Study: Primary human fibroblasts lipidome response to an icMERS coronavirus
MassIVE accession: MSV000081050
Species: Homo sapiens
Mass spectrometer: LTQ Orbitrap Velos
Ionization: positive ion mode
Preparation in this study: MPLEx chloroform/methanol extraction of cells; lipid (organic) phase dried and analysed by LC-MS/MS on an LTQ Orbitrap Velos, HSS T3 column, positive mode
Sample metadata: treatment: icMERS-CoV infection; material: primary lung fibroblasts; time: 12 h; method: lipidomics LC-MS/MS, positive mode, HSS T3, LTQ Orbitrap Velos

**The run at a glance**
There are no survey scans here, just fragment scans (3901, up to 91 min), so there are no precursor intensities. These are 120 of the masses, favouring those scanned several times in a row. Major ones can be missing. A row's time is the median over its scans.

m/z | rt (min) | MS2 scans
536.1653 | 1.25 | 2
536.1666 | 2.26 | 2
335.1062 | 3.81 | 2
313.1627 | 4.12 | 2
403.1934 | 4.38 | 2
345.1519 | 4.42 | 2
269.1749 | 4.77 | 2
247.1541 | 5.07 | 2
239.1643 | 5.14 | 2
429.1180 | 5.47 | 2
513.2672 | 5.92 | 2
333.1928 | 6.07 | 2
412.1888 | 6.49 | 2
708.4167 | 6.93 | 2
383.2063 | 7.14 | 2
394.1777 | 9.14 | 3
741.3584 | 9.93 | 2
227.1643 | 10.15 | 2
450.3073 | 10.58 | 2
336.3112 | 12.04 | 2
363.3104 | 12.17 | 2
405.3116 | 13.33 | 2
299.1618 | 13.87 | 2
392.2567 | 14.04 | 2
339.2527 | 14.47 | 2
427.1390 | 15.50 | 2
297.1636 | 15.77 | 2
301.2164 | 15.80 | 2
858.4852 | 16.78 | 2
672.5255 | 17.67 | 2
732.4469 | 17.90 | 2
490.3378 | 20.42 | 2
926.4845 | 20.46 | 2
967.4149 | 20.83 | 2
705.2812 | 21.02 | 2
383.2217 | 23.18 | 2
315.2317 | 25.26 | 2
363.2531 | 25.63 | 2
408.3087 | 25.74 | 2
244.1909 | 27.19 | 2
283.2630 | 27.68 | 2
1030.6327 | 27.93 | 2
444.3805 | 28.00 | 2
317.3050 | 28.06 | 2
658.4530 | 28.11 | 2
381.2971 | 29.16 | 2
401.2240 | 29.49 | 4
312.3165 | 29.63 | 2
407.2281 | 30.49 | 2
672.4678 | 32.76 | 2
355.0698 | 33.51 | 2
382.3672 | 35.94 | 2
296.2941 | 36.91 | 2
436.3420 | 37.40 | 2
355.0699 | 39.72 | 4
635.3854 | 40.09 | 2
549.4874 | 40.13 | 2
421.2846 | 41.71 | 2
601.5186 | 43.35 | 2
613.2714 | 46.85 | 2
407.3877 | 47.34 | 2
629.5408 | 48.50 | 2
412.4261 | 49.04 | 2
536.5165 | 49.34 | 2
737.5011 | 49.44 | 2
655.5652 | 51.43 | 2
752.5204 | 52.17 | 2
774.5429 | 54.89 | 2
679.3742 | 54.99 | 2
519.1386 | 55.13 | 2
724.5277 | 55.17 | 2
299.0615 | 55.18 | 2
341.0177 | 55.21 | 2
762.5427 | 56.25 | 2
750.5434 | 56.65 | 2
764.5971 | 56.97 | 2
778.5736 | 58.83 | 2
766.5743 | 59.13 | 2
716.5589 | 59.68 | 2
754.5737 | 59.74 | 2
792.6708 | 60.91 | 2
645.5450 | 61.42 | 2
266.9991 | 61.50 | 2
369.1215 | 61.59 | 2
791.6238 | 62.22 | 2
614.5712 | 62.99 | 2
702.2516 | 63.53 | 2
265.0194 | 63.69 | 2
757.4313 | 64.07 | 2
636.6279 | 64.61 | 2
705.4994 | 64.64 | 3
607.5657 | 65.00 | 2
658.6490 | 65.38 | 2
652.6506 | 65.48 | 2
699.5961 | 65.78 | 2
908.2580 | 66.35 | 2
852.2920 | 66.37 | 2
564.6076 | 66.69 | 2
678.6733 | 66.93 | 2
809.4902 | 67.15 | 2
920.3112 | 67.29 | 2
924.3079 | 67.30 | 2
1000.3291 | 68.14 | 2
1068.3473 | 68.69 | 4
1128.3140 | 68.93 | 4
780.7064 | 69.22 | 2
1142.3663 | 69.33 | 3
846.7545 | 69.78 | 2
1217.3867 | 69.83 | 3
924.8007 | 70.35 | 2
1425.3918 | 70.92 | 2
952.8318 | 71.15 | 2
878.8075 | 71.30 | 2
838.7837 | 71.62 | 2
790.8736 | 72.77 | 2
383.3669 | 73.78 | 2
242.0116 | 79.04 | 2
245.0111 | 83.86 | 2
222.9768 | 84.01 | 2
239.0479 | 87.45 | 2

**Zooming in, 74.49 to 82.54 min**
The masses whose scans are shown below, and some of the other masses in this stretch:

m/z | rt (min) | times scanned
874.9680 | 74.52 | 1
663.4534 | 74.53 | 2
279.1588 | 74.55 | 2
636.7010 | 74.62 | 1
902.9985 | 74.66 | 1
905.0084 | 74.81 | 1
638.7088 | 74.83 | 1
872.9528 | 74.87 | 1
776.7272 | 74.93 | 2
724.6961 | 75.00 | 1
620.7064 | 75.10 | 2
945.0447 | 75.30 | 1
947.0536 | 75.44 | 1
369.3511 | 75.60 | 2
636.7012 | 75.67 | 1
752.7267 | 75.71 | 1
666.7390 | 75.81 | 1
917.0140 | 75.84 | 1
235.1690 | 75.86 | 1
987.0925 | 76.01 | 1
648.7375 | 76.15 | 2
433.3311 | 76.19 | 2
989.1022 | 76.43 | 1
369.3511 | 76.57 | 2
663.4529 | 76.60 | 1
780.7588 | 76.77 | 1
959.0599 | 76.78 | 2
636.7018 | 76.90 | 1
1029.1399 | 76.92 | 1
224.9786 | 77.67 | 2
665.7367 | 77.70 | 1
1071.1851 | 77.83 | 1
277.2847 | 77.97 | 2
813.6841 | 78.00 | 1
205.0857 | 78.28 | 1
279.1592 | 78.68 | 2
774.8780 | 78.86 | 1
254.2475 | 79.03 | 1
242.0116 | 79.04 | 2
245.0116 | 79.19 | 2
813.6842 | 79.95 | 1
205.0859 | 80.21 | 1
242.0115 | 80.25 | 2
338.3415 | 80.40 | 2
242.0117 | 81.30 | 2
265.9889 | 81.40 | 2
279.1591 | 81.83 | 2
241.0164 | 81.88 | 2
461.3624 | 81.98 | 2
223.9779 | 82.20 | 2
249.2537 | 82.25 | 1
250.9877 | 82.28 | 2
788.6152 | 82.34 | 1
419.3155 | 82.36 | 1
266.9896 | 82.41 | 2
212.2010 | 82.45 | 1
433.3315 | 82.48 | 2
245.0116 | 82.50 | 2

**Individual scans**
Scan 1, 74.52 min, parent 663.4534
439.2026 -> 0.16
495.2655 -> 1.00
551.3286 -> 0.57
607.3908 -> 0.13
C42H63O4P, seen as [M+H]+. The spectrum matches Tris(2,4-di-tert-butylphenyl)phosphate, CC(C)(C)c1ccc(OP(=O)(Oc2ccc(C(C)(C)C)cc2C(C)(C)C)Oc2ccc(C(C)(C)C)cc2C(C)(C)C)c(C(C)(C)C)c1 (MSI level 2). Compound class: Organic acids and derivatives > Organic phosphoric acids and derivatives.
Peak assignments:
- 439.2026: C26H32O4P+
- 495.2655: C30H40O4P+ loss of C12H24
- 551.3286: C34H48O4P+ loss of C8H16
- 607.3908: C38H56O4P+ loss of C4H8

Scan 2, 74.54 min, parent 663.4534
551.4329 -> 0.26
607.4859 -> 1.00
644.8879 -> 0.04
Ion formula C42H64O4P+; adduct and structure open. A better scan would help confirm this. Some main peaks are unassigned, so the spectrum may be mixed.

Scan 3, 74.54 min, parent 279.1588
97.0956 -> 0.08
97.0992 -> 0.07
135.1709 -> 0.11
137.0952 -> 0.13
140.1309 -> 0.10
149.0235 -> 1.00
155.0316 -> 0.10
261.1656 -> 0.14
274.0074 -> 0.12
Likely formula C16H22O4 ([M+H]+, ion C16H23O4+). (p = 0.96). Likely class: Benzene and substituted derivatives.
Peak assignments:
- 137.0952: C9H13O+ loss of C7H10O3
- 149.0235: C8H5O3+ loss of C8H18O

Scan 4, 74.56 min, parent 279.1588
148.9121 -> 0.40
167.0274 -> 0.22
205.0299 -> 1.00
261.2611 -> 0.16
Ion formula C16H23O4+; adduct and structure open. A better scan would help confirm this. Some main peaks are unassigned, so the spectrum may be mixed.

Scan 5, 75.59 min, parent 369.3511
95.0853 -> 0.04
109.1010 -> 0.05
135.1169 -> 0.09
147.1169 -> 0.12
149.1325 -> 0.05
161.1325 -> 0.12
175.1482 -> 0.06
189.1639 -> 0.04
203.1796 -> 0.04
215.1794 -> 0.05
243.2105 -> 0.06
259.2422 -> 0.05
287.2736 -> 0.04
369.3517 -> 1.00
Ion formula C27H45+; adduct and structure open. (p = 1.00).
Peak assignments:
- 95.0853: C7H11+
- 109.1010: C8H13+
- 135.1169: C10H15+
- 147.1169: C11H15+
- 149.1325: C11H17+
- 161.1325: C12H17+
- 175.1482: C13H19+ loss of C14H26
- 189.1639: C14H21+ loss of C13H24
- 203.1796: C15H23+ loss of C12H22
- 215.1794: C16H23+ loss of C11H22
- 243.2105: C18H27+ loss of C9H18
- 259.2422: C19H31+ loss of C8H14
- 287.2736: C21H35+ loss of C6H10
- 369.3517: C27H45+ (precursor)

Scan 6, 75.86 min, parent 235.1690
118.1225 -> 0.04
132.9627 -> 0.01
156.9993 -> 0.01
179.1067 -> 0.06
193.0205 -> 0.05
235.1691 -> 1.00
Neutral losses: C4H8 to 179.1067.

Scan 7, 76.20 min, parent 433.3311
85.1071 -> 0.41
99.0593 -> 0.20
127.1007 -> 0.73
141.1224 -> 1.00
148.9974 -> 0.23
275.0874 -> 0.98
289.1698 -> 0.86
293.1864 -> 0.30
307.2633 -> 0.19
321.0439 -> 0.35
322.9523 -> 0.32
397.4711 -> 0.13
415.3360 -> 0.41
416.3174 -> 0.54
Ion formula probably C27H45O4+. Some main peaks are unassigned, so the spectrum may be mixed.

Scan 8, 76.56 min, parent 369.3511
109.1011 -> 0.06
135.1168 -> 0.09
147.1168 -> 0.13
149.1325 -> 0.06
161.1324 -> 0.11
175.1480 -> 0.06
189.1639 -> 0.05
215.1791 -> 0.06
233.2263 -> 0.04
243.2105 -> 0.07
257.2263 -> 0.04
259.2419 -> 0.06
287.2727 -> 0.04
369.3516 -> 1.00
Ion formula C27H45+; adduct and structure open. (p = 1.00).
Peak assignments:
- 109.1011: C8H13+
- 135.1168: C10H15+
- 147.1168: C11H15+
- 149.1325: C11H17+
- 161.1324: C12H17+
- 175.1480: C13H19+ loss of C14H26
- 189.1639: C14H21+ loss of C13H24
- 215.1791: C16H23+ loss of C11H22
- 233.2263: C17H29+ loss of C10H16
- 243.2105: C18H27+ loss of C9H18
- 257.2263: C19H29+ loss of C8H16
- 259.2419: C19H31+ loss of C8H14
- 287.2727: C21H35+ loss of C6H10
- 369.3516: C27H45+ (precursor)

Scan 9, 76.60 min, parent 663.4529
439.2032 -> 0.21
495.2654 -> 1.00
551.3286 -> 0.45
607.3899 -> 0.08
Putatively Tris(2,4-di-tert-butylphenyl)phosphate (C42H63O4P, [M+H]+): CC(C)(C)c1ccc(OP(=O)(Oc2ccc(C(C)(C)C)cc2C(C)(C)C)Oc2ccc(C(C)(C)C)cc2C(C)(C)C)c(C(C)(C)C)c1.
Peak assignments:
- 439.2032: C26H32O4P+
- 495.2654: C30H40O4P+ loss of C12H24
- 551.3286: C34H48O4P+ loss of C8H16
- 607.3899: C38H56O4P+ loss of C4H8

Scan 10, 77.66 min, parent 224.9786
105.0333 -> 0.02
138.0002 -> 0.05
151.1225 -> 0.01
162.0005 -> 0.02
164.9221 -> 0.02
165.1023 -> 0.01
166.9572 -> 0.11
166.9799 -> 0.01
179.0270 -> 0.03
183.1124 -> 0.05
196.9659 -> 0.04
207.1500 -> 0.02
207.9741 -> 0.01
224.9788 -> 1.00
No annotation.

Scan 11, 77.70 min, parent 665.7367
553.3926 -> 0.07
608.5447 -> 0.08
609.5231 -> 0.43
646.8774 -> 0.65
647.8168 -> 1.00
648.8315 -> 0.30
Likely inorganic or metal-containing ion. (p = 0.80)

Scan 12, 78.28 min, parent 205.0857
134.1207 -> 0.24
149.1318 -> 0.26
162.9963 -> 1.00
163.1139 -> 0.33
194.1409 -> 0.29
Ion formula probably C12H13O3+.

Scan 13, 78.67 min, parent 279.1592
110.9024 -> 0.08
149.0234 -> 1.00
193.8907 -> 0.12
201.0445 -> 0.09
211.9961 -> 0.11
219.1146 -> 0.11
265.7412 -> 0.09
Likely formula C16H22O4 ([M+H]+, ion C16H23O4+). (p = 0.92).
Peak assignments:
- 149.0234: C8H5O3+ loss of C8H18O
Possible structures for C16H22O4 [M+H]+ (probability):
- Octyl hydrogen phthalate, CCCCCCCCOC(=O)c1ccccc1C(=O)O (0.22)
- Dibutyl phthalate, CCCCOC(=O)c1ccccc1C(=O)OCCCC (0.07)
- Diisobutyl phthalate, CC(C)COC(=O)c1ccccc1C(=O)OCC(C)C (0.06)
- 2-Methyl butyl propyl phthalate, CCCOC(=O)c1ccccc1C(=O)OCC(C)CC (0.03)
- something else (0.62)

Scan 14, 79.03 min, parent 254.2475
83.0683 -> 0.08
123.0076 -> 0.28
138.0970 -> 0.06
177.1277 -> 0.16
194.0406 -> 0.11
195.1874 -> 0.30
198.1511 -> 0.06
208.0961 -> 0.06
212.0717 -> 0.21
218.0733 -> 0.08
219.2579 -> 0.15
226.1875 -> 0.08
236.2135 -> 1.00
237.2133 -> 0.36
Ion formula probably C16H32NO+. Some main peaks are unassigned, so the spectrum may be mixed.

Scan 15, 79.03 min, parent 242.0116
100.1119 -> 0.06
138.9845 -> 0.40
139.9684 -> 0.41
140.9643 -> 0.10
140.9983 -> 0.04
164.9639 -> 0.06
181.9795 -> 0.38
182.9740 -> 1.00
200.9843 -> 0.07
Likely inorganic or metal-containing ion. (p = 0.80)

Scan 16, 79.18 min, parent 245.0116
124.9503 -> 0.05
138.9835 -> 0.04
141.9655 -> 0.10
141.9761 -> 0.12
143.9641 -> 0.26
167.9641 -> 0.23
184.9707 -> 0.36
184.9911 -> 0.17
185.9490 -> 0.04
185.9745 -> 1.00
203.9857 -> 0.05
Likely inorganic or metal-containing ion. (p = 0.80)

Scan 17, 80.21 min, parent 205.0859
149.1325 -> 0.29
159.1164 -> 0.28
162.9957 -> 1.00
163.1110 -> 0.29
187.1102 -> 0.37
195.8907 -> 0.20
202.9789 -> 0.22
Unassigned.

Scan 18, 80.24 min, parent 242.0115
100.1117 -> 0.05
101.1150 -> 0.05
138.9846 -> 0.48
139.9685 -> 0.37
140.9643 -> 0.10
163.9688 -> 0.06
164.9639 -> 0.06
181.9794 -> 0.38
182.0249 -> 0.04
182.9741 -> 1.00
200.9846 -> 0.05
Likely inorganic or metal-containing ion. (p = 0.80)

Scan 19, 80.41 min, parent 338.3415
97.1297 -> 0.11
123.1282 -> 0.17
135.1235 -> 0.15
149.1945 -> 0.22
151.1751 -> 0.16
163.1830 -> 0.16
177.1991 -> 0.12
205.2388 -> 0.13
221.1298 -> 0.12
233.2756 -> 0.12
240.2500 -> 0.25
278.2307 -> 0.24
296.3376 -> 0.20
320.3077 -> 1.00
Ion formula probably C22H44NO+. Some main peaks are unassigned, so the spectrum may be mixed.

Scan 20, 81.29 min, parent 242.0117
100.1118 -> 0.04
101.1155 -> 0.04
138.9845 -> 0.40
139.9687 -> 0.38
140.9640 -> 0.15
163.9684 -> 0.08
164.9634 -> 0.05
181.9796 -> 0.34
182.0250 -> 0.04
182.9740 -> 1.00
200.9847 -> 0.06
Likely inorganic or metal-containing ion. (p = 0.80)

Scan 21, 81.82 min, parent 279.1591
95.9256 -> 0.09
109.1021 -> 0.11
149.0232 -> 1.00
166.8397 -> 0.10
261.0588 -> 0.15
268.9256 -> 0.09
[M+H]+ of C16H22O4; a weak lead is Dibutyl phthalate, CCCCOC(=O)c1ccccc1C(=O)OCCCC or something close to it. (p = 0.52). Likely class: Benzene and substituted derivatives.
Peak assignments:
- 109.1021: C8H13+ loss of C8H10O4
- 149.0232: C8H5O3+ loss of C8H18O

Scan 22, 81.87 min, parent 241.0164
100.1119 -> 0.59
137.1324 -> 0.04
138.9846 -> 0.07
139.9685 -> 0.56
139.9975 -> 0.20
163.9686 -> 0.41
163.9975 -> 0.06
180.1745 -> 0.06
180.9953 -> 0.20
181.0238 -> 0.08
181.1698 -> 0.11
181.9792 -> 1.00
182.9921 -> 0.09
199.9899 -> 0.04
Probably not a sample metabolite as such: calcium adduct ion, CaC4H13N2O5S+. (p = 0.69)

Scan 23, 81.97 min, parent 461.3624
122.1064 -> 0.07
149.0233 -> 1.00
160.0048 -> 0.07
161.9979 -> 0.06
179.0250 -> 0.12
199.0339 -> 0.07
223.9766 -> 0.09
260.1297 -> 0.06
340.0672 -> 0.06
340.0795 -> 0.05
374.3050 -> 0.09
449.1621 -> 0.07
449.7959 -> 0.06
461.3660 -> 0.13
Likely formula C29H48O4 ([M+H]+, ion C29H49O4+). A better scan would help confirm this. (p = 0.74).
Peak assignments:
- 149.0233: C8H5O3+
- 461.3660: C29H49O4+ (precursor)
Possible structures for C29H48O4 [M+H]+ (probability):
- 1-O-decyl 2-O-undecyl benzene-1,2-dicarboxylate, CCCCCCCCCCCOC(=O)c1ccccc1C(=O)OCCCCCCCCCC (0.07)
- 2-henicosoxycarbonylbenzoic acid, CCCCCCCCCCCCCCCCCCCCCOC(=O)c1ccccc1C(=O)O (0.07)
- 1-O-butyl 2-O-heptadecyl benzene-1,2-dicarboxylate, CCCCCCCCCCCCCCCCCOC(=O)c1ccccc1C(=O)OCCCC (0.03)
- something else (0.83)

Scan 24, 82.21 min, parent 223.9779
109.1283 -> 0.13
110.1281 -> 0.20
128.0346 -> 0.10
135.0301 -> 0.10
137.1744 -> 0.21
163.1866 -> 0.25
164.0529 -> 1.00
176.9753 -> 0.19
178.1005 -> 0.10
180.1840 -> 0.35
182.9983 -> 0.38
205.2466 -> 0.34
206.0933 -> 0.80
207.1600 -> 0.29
Likely inorganic or metal-containing ion. A better scan would help confirm this. (p = 0.78)

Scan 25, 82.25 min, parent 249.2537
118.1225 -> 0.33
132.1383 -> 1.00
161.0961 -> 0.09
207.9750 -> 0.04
Small ions: 132.1383 C7H18NO+, 118.1225 C6H16NO+.

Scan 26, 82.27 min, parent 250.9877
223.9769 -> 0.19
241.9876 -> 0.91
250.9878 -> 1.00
Likely inorganic or metal-containing ion. (p = 0.80)

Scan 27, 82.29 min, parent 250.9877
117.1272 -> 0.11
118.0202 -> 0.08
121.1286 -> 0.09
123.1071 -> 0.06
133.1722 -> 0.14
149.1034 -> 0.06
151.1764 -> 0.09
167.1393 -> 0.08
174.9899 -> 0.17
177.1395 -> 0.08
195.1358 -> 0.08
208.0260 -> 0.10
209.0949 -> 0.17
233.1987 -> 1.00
Likely inorganic or metal-containing ion. A better scan would help confirm this. (p = 0.78)

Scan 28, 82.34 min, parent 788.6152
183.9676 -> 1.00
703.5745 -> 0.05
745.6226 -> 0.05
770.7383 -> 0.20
Ion formula probably C44H87NO8P+. A better scan would help confirm this. Some main peaks are unassigned, so the spectrum may be mixed.

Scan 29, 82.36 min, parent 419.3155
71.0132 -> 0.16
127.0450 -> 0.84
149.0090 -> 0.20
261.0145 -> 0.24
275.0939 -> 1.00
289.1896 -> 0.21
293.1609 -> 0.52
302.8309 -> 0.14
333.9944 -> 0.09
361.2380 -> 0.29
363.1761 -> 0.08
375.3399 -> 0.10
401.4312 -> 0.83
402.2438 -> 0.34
Ion formula probably C26H43O4+. Some main peaks are unassigned, so the spectrum may be mixed.

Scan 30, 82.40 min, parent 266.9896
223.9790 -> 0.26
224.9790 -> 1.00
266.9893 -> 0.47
Likely inorganic or metal-containing ion. (p = 0.80)

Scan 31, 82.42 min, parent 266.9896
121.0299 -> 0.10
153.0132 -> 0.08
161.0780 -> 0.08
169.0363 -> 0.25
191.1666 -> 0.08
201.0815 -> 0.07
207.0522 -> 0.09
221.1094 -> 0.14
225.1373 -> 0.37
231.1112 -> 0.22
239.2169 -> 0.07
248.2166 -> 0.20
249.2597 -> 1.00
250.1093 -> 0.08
Likely inorganic or metal-containing ion. A better scan would help confirm this. (p = 0.78)

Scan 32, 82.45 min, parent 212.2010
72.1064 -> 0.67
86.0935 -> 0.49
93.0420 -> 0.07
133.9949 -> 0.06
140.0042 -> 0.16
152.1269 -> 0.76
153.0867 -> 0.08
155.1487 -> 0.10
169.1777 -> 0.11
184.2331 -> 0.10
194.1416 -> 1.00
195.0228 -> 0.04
Ion formula probably C13H26NO+. A better scan would help confirm this. Some main peaks are unassigned, so the spectrum may be mixed.

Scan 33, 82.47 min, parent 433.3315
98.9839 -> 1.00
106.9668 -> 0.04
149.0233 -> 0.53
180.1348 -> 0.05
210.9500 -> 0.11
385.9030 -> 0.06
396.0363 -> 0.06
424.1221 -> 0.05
Ion formula probably C27H45O4+. Some main peaks are unassigned, so the spectrum may be mixed.

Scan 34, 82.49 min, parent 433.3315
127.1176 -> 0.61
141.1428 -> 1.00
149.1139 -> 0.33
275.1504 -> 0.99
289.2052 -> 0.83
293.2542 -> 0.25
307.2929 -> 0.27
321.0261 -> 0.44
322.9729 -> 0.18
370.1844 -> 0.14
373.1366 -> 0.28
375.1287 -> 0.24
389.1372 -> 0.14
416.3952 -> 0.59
Ion formula probably C27H45O4+. A better scan would help confirm this. Some main peaks are unassigned, so the spectrum may be mixed.

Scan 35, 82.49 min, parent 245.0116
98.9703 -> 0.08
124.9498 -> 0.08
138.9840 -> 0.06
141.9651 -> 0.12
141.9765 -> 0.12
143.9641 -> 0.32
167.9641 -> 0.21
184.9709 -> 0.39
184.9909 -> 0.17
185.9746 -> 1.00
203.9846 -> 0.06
Likely inorganic or metal-containing ion. (p = 0.80)

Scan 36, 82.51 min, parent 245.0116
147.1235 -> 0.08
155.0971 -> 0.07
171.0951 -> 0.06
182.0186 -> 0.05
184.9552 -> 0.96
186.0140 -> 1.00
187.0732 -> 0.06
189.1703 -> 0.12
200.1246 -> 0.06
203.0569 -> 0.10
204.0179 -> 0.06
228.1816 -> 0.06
Likely inorganic or metal-containing ion. A better scan would help confirm this. (p = 0.78)

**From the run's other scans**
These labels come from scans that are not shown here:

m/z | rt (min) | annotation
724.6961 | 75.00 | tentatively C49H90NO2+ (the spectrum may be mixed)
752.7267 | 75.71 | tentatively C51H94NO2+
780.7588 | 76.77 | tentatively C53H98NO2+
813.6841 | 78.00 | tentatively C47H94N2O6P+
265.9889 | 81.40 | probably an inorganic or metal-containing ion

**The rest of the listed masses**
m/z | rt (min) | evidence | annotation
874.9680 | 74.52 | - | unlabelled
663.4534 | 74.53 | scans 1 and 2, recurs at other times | putatively Tris(2,4-di-tert-butylphenyl)phosphate, C42H63O4P [M+H]+, usually a lab contaminant (perhaps background, or a peak's tail)
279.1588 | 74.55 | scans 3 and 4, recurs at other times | probably C16H22O4 [M+H]+ (perhaps background, or a peak's tail)
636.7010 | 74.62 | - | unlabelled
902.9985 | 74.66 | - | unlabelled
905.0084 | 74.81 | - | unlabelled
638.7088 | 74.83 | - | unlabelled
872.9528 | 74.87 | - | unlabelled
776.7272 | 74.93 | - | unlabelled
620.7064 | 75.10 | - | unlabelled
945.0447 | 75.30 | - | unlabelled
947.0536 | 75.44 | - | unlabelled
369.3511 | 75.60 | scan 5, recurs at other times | C27H45+ (perhaps background, or a peak's tail)
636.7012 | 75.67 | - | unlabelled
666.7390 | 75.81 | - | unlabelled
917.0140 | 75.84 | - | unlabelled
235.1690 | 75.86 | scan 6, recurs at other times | unlabelled (perhaps background, or a peak's tail)
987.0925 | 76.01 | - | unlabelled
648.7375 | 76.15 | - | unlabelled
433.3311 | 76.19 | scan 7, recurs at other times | tentatively C27H45O4+ (the spectrum may be mixed) (perhaps background, or a peak's tail)
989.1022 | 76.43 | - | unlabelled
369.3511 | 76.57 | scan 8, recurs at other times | C27H45+ (perhaps background, or a peak's tail)
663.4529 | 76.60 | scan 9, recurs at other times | putatively Tris(2,4-di-tert-butylphenyl)phosphate, C42H63O4P [M+H]+, usually a lab contaminant (perhaps background, or a peak's tail)
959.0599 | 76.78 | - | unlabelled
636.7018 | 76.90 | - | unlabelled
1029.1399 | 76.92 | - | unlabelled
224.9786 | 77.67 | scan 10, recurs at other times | unlabelled (perhaps background, or a peak's tail)
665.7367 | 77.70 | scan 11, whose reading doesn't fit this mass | unlabelled
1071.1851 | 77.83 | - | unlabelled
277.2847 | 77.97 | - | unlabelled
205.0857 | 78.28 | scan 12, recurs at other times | tentatively C12H13O3+ (perhaps background, or a peak's tail)
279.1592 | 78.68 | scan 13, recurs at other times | probably C16H22O4 [M+H]+ (perhaps background, or a peak's tail)
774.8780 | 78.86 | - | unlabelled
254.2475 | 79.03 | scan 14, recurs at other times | tentatively C16H32NO+ (the spectrum may be mixed) (perhaps background, or a peak's tail)
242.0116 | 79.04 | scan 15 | probably an inorganic or metal-containing ion
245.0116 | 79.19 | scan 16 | probably an inorganic or metal-containing ion
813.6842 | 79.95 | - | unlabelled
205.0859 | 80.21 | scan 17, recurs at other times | unlabelled (perhaps background, or a peak's tail)
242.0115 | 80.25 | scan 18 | probably an inorganic or metal-containing ion
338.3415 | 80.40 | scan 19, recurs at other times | tentatively C22H44NO+ (the spectrum may be mixed) (perhaps background, or a peak's tail)
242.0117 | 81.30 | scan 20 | probably an inorganic or metal-containing ion
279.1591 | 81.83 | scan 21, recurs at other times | tentatively Dibutyl phthalate or an isomer, C16H22O4 [M+H]+, usually a lab contaminant (perhaps background, or a peak's tail)
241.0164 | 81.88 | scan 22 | probably a calcium adduct ion
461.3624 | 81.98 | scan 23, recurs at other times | probably C29H48O4 [M+H]+ (perhaps background, or a peak's tail)
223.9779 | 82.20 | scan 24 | probably an inorganic or metal-containing ion
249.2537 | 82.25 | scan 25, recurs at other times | unlabelled (perhaps background, or a peak's tail)
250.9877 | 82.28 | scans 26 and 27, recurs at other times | probably an inorganic or metal-containing ion (perhaps background, or a peak's tail)
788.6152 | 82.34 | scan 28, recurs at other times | tentatively C44H87NO8P+ (the spectrum may be mixed) (perhaps background, or a peak's tail)
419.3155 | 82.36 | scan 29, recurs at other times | tentatively C26H43O4+ (the spectrum may be mixed) (perhaps background, or a peak's tail)
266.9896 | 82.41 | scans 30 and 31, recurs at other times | probably an inorganic or metal-containing ion (perhaps background, or a peak's tail)
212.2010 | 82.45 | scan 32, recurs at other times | tentatively C13H26NO+ (the spectrum may be mixed) (perhaps background, or a peak's tail)
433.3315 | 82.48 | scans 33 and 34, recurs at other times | tentatively C27H45O4+ (the spectrum may be mixed) (perhaps background, or a peak's tail)
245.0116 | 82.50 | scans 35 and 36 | probably an inorganic or metal-containing ion